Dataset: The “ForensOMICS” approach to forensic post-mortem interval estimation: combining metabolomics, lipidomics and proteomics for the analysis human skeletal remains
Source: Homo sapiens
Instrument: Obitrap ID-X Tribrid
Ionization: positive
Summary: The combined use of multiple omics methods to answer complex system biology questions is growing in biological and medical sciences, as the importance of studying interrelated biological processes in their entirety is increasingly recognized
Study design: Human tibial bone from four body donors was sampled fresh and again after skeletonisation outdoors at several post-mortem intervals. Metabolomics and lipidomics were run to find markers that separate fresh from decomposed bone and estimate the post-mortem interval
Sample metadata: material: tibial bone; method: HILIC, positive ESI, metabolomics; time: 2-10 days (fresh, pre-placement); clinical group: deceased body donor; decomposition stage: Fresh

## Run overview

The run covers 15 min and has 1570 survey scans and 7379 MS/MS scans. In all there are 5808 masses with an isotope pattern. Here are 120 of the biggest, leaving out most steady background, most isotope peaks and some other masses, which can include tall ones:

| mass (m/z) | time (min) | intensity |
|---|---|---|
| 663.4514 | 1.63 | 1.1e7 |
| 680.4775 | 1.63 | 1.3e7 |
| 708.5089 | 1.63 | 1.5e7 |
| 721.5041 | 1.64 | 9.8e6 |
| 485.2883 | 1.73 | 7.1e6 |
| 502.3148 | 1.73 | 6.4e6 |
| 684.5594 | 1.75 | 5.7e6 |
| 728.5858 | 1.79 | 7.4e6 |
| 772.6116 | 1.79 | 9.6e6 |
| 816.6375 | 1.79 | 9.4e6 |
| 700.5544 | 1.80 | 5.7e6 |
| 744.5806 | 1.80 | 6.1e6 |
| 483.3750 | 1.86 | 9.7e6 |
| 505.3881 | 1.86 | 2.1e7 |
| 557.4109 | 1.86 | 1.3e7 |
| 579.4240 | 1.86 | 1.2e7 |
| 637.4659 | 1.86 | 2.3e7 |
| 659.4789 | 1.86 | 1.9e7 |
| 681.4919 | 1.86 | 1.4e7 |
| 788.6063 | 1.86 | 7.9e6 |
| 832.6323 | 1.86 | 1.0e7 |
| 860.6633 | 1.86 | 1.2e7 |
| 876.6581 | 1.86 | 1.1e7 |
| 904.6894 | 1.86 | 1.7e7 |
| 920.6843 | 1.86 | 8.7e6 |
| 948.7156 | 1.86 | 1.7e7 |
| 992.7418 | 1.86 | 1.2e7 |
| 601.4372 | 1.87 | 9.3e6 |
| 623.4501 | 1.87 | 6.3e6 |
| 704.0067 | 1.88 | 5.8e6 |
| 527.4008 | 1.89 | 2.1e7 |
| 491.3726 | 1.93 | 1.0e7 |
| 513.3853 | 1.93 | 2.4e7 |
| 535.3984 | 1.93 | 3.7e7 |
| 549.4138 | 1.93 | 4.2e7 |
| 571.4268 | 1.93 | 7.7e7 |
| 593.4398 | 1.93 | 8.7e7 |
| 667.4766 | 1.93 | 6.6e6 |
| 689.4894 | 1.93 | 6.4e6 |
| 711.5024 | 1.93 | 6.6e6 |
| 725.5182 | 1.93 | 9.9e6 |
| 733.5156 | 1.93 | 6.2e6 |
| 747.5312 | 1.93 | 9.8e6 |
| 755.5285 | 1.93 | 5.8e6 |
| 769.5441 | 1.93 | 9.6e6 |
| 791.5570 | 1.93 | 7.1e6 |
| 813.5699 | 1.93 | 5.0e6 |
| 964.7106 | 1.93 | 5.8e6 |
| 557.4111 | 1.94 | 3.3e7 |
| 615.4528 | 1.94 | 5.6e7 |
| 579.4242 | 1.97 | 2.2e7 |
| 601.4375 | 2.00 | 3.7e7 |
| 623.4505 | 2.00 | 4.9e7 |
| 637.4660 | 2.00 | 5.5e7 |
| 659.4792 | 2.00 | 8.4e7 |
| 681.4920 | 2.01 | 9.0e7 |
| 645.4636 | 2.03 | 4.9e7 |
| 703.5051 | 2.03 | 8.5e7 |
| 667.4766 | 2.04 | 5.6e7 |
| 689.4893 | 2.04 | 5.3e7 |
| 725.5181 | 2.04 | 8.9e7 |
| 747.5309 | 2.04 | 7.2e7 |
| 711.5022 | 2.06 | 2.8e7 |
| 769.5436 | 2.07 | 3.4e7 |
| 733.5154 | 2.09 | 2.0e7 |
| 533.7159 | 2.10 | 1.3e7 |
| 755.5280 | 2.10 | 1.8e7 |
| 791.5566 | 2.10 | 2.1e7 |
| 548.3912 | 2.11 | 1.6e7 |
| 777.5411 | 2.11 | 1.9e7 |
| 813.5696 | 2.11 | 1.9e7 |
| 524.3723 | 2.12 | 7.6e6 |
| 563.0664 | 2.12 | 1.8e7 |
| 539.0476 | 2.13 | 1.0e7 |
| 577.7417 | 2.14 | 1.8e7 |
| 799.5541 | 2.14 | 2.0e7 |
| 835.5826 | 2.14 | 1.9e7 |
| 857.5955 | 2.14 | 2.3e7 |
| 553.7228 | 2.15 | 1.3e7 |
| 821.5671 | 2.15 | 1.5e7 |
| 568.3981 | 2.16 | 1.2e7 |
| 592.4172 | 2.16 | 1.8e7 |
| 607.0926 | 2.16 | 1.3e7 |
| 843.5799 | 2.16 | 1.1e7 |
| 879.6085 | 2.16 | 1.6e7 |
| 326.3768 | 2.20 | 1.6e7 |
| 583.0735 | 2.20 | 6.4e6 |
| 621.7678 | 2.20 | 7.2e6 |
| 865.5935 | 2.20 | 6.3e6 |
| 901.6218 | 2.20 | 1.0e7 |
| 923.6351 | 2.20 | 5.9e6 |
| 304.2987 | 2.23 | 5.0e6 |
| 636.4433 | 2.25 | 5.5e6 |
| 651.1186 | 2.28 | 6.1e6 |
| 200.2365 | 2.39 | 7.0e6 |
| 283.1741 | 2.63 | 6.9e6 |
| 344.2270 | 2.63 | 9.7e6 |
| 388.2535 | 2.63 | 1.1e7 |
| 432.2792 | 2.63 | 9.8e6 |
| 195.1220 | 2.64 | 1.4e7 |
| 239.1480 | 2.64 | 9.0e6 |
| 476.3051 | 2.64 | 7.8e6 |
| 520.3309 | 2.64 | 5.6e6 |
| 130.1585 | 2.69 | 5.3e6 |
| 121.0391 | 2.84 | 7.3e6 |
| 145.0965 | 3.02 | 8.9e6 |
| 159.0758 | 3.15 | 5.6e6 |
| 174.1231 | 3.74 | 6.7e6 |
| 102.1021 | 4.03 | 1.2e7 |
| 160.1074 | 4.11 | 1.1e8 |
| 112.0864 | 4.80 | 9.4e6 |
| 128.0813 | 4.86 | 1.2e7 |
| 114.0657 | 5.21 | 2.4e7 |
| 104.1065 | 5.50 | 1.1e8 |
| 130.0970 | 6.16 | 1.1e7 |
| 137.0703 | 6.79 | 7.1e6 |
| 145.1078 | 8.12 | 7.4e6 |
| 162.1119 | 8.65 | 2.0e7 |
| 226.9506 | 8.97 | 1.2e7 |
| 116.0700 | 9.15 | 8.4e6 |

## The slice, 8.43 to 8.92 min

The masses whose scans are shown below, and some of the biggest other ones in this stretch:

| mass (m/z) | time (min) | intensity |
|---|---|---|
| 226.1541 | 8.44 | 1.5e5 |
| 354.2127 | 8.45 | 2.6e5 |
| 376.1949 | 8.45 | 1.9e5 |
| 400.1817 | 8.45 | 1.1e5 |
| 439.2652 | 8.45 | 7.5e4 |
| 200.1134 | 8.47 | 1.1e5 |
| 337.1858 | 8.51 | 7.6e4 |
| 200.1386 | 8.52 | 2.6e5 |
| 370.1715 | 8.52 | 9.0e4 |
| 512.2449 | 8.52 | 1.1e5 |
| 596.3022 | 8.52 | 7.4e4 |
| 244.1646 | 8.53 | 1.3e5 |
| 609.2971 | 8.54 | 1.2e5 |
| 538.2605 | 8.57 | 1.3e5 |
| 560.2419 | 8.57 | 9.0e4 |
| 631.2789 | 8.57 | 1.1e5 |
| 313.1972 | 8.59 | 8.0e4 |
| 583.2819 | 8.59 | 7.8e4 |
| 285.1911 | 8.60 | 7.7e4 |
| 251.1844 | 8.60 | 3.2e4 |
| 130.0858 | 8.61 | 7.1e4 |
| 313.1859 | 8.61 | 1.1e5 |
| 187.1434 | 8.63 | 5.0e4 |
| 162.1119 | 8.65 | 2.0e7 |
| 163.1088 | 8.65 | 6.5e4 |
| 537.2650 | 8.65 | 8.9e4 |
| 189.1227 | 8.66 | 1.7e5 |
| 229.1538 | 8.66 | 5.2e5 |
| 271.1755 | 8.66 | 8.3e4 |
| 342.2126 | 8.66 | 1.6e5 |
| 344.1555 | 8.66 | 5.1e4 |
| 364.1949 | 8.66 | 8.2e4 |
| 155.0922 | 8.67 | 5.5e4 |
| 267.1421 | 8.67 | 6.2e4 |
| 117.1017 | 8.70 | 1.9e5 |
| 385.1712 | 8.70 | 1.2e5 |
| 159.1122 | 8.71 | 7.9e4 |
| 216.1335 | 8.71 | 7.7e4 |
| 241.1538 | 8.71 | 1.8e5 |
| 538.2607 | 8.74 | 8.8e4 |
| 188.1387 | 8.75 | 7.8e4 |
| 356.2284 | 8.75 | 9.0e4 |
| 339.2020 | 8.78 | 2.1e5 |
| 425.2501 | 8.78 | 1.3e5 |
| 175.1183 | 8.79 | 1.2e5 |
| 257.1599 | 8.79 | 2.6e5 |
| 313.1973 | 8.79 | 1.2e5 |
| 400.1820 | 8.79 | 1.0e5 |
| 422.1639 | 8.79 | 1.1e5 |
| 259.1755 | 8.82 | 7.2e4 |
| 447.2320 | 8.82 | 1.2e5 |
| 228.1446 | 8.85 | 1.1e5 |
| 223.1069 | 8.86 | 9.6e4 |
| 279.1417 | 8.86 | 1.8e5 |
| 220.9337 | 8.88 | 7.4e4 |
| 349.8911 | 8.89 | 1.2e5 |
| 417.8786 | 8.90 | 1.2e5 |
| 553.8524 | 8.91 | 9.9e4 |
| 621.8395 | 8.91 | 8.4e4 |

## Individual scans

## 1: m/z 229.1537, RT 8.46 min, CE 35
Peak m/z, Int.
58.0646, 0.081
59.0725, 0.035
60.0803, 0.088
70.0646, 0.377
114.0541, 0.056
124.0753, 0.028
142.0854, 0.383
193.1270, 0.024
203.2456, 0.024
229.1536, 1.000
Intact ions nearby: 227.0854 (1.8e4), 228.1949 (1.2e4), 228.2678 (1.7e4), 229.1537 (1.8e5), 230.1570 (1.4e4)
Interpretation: Composition C11H21N2O3+; not identified further. (p = 0.99). Likely class: Carboxylic acids and derivatives.
Annotated peaks: 58.0646: C3H8N+ | 60.0803: C3H10N+ | 70.0646: C4H8N+ | 114.0541: C5H8NO2+ | 124.0753: C7H10NO+ | 142.0854: C7H12NO2+ (loss of C4H9NO) | 229.1536: C11H21N2O3+ (precursor)

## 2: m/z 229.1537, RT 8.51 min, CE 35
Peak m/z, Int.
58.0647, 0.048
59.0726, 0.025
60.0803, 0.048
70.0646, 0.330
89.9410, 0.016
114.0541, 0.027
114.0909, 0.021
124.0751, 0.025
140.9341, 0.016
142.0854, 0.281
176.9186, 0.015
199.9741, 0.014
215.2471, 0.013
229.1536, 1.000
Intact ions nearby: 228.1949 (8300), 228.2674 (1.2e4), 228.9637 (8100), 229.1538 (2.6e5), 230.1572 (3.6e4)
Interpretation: Composition C11H21N2O3+; not identified further. (p = 0.99).
Annotated peaks: 58.0647: C3H8N+ | 60.0803: C3H10N+ | 70.0646: C4H8N+ | 114.0541: C5H8NO2+ | 114.0909: C6H12NO+ | 124.0751: C7H10NO+ | 142.0854: C7H12NO2+ (loss of C4H9NO) | 229.1536: C11H21N2O3+ (precursor)

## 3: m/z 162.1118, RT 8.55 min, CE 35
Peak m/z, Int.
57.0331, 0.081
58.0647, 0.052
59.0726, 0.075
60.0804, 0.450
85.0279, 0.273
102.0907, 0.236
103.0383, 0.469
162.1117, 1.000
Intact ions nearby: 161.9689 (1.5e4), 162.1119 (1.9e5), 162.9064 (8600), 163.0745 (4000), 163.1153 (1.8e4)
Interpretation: Composition C7H16NO3+; not identified further. (p = 1.00).
Annotated peaks: 57.0331: C3H5O+ | 58.0647: C3H8N+ | 60.0804: C3H10N+ | 85.0279: C4H5O2+ | 102.0907: C5H12NO+ (loss of C2H4O2) | 103.0383: C4H7O3+ (loss of C3H9N) | 162.1117: C7H16NO3+ (precursor)

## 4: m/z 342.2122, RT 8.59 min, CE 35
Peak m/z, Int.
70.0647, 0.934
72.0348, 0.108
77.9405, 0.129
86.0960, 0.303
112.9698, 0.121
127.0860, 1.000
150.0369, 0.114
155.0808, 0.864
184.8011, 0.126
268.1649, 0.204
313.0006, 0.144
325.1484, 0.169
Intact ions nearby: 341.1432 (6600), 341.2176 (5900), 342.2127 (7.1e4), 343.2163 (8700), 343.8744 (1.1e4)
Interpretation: C15H28N5O4+; most likely C15H27N5O4 as [M+H]+. No structure assigned. (p = 0.95). Likely class: Polypeptides.
Annotated peaks: 70.0647: C4H8N+ | 86.0960: C5H12N+ | 127.0860: C6H11N2O+ | 155.0808: C7H11N2O2+ | 268.1649: C13H22N3O3+ (loss of C2H6N2O)

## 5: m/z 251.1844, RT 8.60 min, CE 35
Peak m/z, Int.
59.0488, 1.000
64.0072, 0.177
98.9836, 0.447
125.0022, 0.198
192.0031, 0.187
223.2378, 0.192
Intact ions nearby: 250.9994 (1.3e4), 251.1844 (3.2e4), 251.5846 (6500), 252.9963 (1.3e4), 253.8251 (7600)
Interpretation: Best ion formula, uncertain: C12H27O5+. A better scan would help confirm this. Much of the strong signal is not assigned to this ion.

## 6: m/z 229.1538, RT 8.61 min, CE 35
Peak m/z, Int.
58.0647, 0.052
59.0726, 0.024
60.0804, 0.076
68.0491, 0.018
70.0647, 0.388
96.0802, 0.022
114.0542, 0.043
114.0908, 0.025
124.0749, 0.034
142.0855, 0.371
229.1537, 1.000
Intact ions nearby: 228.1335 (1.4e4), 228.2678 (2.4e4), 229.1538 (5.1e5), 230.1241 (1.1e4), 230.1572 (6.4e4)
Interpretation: Tentatively Tmap, CC(C(=O)N1CCCC1C(=O)[O-])[N+](C)(C)C (C11H21N2O3, [M]+). (p = 0.70). Likely class: Carboxylic acids and derivatives.
Annotated peaks: 58.0647: C3H8N+ | 60.0804: C3H10N+ | 68.0491: C4H6N+ | 70.0647: C4H8N+ | 96.0802: C6H10N+ | 114.0542: C5H8NO2+ | 114.0908: C6H12NO+ | 124.0749: C7H10NO+ | 142.0855: C7H12NO2+ (loss of C4H9NO) | 229.1537: C11H21N2O3+ (precursor)
Structure candidates for C11H20N2O3 [M]+, most likely first: Tmap, CC(C(=O)N1CCCC1C(=O)[O-])[N+](C)(C)C: 70% | something else: 30%

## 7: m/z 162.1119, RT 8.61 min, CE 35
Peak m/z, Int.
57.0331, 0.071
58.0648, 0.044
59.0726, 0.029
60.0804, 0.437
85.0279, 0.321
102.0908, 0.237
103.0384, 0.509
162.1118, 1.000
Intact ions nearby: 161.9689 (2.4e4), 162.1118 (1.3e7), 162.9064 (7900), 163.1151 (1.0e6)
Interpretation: Composition C7H16NO3+; not identified further. (p = 1.00).
Annotated peaks: 57.0331: C3H5O+ | 58.0648: C3H8N+ | 60.0804: C3H10N+ | 85.0279: C4H5O2+ | 102.0908: C5H12NO+ (loss of C2H4O2) | 103.0384: C4H7O3+ (loss of C3H9N) | 162.1118: C7H16NO3+ (precursor)

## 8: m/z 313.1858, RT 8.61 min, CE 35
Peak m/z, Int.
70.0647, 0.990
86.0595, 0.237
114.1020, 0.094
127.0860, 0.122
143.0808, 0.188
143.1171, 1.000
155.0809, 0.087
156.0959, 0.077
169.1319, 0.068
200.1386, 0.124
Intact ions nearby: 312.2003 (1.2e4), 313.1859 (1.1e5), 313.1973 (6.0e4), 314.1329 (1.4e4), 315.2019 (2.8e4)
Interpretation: C14H25N4O4+; most likely C14H24N4O4 as [M+H]+. No structure assigned. (p = 0.99).
Annotated peaks: 70.0647: C4H8N+ | 86.0595: C4H8NO+ | 114.1020: C5H12N3+ | 127.0860: C6H11N2O+ | 143.0808: C6H11N2O2+ | 143.1171: C7H15N2O+ | 155.0809: C7H11N2O2+ | 169.1319: C9H17N2O+ | 200.1386: C9H18N3O2+

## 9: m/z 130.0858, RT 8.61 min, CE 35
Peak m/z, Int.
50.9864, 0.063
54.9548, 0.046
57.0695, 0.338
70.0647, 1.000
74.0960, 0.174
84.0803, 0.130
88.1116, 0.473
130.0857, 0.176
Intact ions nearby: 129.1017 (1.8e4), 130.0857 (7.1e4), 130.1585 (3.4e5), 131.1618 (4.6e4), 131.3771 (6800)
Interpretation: C6H12NO2+; most likely C6H11NO2 as [M+H]+. No structure assigned. (p = 0.93).
Annotated peaks: 57.0695: C4H9+ (loss of C2H3NO2) | 70.0647: C4H8N+ (loss of C2H4O2) | 74.0960: C4H12N+ (loss of C2O2) | 84.0803: C5H10N+ (loss of CH2O2) | 130.0857: C6H12NO2+ (precursor)
Structure candidates for C6H11NO2 [M+H]+, most likely first: 2-iminohexanoic acid, CCCCC(=N)C(=O)O: 4% | 2-imino-3-methylpentanoic acid, CCC(C)C(=N)C(=O)O: 4% | Pipecolic acid, O=C(O)C1CCCCN1: 3% | something else: 89%

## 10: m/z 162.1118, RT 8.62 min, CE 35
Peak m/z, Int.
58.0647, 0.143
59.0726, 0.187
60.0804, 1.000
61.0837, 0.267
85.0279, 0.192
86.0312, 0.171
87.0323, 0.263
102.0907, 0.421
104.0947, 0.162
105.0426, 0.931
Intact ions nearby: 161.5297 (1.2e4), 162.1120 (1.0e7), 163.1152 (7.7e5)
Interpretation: Composition C7H16NO3+; not identified further. (p = 1.00).
Annotated peaks: 58.0647: C3H8N+ | 60.0804: C3H10N+ | 85.0279: C4H5O2+ | 102.0907: C5H12NO+ (loss of C2H4O2)

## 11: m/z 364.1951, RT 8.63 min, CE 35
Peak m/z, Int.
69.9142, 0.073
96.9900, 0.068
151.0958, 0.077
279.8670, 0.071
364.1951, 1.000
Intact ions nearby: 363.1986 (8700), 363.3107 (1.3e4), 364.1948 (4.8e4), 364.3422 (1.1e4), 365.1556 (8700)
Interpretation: C15H27N5NaO4+; most likely C15H27N5O4 as [M+Na]+. No structure assigned. This ion alone may not settle the call. (p = 0.92).
Annotated peaks: 96.9900: C2H2NaO3+ | 151.0958: C6H15O4+ | 364.1951: C15H27N5NaO4+ (precursor)

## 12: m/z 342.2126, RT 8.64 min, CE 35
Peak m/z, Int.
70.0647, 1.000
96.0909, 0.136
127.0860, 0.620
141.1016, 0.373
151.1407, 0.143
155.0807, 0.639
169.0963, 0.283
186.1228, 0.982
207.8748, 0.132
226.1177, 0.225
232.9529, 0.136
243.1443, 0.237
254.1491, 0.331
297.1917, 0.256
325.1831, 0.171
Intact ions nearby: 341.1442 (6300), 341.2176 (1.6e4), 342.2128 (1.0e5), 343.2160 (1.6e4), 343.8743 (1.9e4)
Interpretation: C15H28N5O4+; most likely C15H27N5O4 as [M+H]+. No structure assigned. (p = 0.98).
Annotated peaks: 70.0647: C4H8N+ | 127.0860: C6H11N2O+ | 141.1016: C7H13N2O+ | 155.0807: C7H11N2O2+ | 169.0963: C8H13N2O2+ | 186.1228: C8H16N3O2+ | 226.1177: C10H16N3O3+ | 243.1443: C10H19N4O3+ (loss of C5H9NO) | 254.1491: C12H20N3O3+ (loss of C3H8N2O)

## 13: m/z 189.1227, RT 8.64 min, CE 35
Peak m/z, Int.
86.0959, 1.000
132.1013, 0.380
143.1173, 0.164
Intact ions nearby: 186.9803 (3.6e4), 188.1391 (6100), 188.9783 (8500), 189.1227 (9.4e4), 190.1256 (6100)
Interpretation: C8H17N2O3+; most likely C8H16N2O3 as [M+H]+. No structure assigned. (p = 0.98). Likely class: Carboxylic acids and derivatives.
Annotated peaks: 86.0959: C5H12N+ | 132.1013: C6H14NO2+ (loss of C2H3NO) | 143.1173: C7H15N2O+ (loss of CH2O2)
Structure candidates for C8H16N2O3 [M+H]+, most likely first: Gly-Ile, CCC(C)C(NC(=O)CN)C(=O)O: 16% | Gly-Leu, CC(C)CC(NC(=O)CN)C(=O)O: 12% | something else: 72%

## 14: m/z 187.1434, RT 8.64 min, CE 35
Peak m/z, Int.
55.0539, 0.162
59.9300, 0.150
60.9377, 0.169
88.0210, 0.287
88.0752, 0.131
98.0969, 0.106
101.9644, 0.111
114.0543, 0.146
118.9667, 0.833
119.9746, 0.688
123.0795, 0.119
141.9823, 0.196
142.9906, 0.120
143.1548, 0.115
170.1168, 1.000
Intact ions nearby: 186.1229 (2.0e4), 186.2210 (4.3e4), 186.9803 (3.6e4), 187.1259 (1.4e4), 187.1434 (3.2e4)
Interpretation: C9H19N2O2+; most likely C9H18N2O2 as [M+H]+. No structure assigned. Much of the strong signal is not assigned to this ion. The spectrum may be mixed.

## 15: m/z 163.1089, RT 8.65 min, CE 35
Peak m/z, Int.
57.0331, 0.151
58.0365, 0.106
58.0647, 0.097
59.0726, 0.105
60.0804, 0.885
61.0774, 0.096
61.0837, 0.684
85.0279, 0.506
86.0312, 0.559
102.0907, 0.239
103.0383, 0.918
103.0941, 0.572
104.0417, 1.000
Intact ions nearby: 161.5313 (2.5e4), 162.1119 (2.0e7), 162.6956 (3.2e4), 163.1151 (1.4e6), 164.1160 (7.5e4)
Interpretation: No confident formula. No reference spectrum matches. The spectrum may be mixed.

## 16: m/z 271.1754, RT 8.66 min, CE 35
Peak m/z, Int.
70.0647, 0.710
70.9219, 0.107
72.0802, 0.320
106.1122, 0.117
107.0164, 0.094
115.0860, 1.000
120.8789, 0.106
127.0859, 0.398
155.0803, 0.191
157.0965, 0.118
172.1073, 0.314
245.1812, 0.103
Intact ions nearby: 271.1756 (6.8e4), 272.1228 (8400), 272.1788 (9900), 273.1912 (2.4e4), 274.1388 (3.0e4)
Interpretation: C12H23N4O3+; most likely C12H22N4O3 as [M+H]+. No structure assigned. (p = 0.98).
Annotated peaks: 70.0647: C4H8N+ | 72.0802: C4H10N+ | 115.0860: C5H11N2O+ | 127.0859: C6H11N2O+ | 155.0803: C7H11N2O2+ | 157.0965: C7H13N2O2+ | 172.1073: C7H14N3O2+ (loss of C5H9NO)
Structure candidates for C12H22N4O3 [M+H]+, most likely first: CC(C)C(N)C(=O)NCC(=O)N1CCCC1C(N)=O (in silico): 21% | something else: 79%

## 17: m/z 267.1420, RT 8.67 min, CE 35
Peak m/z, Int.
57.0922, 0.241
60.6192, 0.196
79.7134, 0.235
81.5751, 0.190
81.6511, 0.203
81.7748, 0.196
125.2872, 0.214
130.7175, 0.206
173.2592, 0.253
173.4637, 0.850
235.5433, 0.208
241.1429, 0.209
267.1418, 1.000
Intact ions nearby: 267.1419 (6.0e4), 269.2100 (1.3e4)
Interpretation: Composition C10H20N4NaO3+; not identified further. This ion alone may not settle the call. Much of the strong signal is not assigned to this ion.

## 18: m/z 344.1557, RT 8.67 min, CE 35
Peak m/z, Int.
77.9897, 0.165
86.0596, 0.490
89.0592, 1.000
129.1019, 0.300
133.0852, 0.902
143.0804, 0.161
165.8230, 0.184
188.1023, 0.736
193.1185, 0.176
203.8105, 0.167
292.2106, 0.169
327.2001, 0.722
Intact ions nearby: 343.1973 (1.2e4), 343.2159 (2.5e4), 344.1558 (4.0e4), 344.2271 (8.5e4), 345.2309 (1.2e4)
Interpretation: Best ion formula, uncertain: C16H23N3NaO4+. This ion alone may not settle the call. (p = 0.64) The spectrum may be mixed.
Annotated peaks: 86.0596: C4H8NO+ | 129.1019: C6H13N2O+ | 143.0804: C6H11N2O2+ | 188.1023: C7H14N3O3+ | 193.1185: C10H18NaO2+

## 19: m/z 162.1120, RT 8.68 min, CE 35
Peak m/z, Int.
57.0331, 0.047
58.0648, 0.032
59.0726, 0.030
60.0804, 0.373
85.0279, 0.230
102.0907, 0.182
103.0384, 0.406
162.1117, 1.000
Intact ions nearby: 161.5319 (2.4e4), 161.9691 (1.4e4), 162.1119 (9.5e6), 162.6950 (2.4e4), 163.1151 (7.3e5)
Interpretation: Composition C7H16NO3+; not identified further. (p = 1.00). Likely class: Organonitrogen compounds.
Annotated peaks: 57.0331: C3H5O+ | 58.0648: C3H8N+ | 60.0804: C3H10N+ | 85.0279: C4H5O2+ | 102.0907: C5H12NO+ (loss of C2H4O2) | 103.0384: C4H7O3+ (loss of C3H9N) | 162.1117: C7H16NO3+ (precursor)

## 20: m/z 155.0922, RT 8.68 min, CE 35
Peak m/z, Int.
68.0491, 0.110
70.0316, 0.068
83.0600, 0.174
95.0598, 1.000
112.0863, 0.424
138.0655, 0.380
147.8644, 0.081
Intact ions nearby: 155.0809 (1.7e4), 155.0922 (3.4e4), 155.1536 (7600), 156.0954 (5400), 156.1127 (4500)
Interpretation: C6H11N4O+; most likely C6H10N4O as [M+H]+. No structure assigned. (p = 1.00).
Annotated peaks: 68.0491: C4H6N+ (loss of C2H5N3O) | 83.0600: C4H7N2+ (loss of C2H4N2O) | 95.0598: C5H7N2+ (loss of CH4N2O) | 112.0863: C5H10N3+ (loss of HNCO) | 138.0655: C6H8N3O+ (loss of NH3)
Structure candidates for C6H10N4O [M+H]+, most likely first: 2-(1H-imidazol-5-yl)ethylurea, NC(=O)NCCc1cnc[nH]1: 48% | 2-(1H-imidazol-2-yl)ethylurea, NC(=O)NCCc1ncc[nH]1: 4% | something else: 48%

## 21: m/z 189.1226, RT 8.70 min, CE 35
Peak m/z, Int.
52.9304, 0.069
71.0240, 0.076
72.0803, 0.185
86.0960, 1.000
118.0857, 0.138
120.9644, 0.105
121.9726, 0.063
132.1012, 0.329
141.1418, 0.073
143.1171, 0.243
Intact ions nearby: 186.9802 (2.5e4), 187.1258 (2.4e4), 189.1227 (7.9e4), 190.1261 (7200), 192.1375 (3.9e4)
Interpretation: C8H17N2O3+; most likely C8H16N2O3 as [M+H]+. No structure assigned. (p = 0.94). Likely class: Carboxylic acids and derivatives.
Annotated peaks: 71.0240: C2H3N2O+ | 72.0803: C4H10N+ | 86.0960: C5H12N+ | 118.0857: C5H12NO2+ (loss of C3H5NO) | 132.1012: C6H14NO2+ (loss of C2H3NO) | 143.1171: C7H15N2O+ (loss of CH2O2)
Structure candidates for C8H16N2O3 [M+H]+, most likely first: Gly-Ile, CCC(C)C(NC(=O)CN)C(=O)O: 15% | Gly-Leu, CC(C)CC(NC(=O)CN)C(=O)O: 12% | something else: 73%

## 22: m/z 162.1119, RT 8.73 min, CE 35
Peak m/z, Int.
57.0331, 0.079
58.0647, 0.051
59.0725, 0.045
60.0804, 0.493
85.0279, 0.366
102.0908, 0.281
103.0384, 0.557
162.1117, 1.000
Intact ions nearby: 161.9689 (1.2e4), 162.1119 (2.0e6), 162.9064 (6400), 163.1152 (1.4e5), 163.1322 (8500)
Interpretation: Composition C7H16NO3+; not identified further. (p = 1.00).
Annotated peaks: 57.0331: C3H5O+ | 58.0647: C3H8N+ | 60.0804: C3H10N+ | 85.0279: C4H5O2+ | 102.0908: C5H12NO+ (loss of C2H4O2) | 103.0384: C4H7O3+ (loss of C3H9N) | 162.1117: C7H16NO3+ (precursor)

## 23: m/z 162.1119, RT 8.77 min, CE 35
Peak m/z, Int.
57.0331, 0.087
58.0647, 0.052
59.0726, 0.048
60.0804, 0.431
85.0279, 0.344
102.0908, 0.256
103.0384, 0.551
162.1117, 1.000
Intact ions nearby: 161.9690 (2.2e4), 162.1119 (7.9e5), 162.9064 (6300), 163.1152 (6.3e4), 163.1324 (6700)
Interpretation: Composition C7H16NO3+; not identified further. (p = 1.00).
Annotated peaks: 57.0331: C3H5O+ | 58.0647: C3H8N+ | 60.0804: C3H10N+ | 85.0279: C4H5O2+ | 102.0908: C5H12NO+ (loss of C2H4O2) | 103.0384: C4H7O3+ (loss of C3H9N) | 162.1117: C7H16NO3+ (precursor)

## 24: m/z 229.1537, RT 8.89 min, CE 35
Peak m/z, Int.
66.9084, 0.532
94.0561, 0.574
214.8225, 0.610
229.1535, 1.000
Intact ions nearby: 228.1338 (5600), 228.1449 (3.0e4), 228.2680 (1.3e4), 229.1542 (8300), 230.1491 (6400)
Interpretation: Best ion formula, uncertain: C11H21N2O3+. A better scan would help confirm this.

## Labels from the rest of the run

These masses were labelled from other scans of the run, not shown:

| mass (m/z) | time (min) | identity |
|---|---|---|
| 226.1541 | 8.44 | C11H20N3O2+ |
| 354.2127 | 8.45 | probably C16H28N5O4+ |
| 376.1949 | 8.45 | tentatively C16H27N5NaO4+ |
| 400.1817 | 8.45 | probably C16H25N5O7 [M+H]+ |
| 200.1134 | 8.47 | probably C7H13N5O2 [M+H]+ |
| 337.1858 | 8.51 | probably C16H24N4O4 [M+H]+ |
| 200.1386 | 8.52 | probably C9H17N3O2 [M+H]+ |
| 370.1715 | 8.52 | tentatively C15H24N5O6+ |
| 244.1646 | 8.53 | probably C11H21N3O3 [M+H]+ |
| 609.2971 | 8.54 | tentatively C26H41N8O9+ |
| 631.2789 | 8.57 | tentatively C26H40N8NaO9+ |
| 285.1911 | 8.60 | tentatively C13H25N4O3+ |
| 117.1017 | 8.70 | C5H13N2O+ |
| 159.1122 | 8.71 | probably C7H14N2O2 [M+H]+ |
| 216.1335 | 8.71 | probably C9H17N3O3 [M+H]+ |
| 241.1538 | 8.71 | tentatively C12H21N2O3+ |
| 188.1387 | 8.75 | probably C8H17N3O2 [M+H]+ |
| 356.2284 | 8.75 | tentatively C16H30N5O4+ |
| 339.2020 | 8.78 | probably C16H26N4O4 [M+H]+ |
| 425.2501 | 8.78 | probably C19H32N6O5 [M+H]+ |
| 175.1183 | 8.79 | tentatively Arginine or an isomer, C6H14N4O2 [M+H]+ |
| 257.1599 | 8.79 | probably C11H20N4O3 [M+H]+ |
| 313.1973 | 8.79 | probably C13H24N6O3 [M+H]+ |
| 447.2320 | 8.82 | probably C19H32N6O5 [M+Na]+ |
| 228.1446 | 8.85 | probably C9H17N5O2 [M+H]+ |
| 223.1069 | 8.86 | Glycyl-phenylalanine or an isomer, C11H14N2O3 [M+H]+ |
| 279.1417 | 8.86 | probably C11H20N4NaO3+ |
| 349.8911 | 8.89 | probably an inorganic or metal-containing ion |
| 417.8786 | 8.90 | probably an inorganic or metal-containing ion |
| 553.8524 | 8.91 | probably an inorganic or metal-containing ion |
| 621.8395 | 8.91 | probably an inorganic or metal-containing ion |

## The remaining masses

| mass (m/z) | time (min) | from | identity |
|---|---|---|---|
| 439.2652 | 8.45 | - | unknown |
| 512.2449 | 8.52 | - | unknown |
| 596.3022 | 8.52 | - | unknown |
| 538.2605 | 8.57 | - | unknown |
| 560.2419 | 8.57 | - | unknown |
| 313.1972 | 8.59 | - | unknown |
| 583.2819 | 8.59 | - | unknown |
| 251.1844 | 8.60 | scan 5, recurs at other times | tentatively C12H27O5+ (the spectrum may be mixed) (perhaps background, or a peak's tail) |
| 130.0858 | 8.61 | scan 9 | probably C6H11NO2 [M+H]+ |
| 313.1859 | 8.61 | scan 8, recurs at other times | probably C14H24N4O4 [M+H]+ (perhaps background, or a peak's tail) |
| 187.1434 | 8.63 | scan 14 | probably C9H18N2O2 [M+H]+ (the spectrum may be mixed) |
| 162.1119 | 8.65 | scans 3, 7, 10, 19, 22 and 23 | C7H16NO3+ |
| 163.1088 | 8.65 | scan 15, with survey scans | probably an isotope peak of 162.1119 |
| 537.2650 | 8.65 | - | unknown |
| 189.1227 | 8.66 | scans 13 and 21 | probably C8H16N2O3 [M+H]+ |
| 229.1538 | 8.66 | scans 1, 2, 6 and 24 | tentatively Tmap, C11H21N2O3 [M]+ |
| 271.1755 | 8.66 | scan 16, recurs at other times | probably C12H22N4O3 [M+H]+ (perhaps background, or a peak's tail) |
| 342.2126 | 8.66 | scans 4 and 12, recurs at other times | probably C15H27N5O4 [M+H]+ (perhaps background, or a peak's tail) |
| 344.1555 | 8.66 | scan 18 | tentatively C16H23N3NaO4+ (the spectrum may be mixed) |
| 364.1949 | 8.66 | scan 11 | probably C15H27N5O4 [M+Na]+ |
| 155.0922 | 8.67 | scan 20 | probably C6H10N4O [M+H]+ |
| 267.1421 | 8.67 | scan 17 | probably C10H20N4NaO3+ (the spectrum may be mixed) |
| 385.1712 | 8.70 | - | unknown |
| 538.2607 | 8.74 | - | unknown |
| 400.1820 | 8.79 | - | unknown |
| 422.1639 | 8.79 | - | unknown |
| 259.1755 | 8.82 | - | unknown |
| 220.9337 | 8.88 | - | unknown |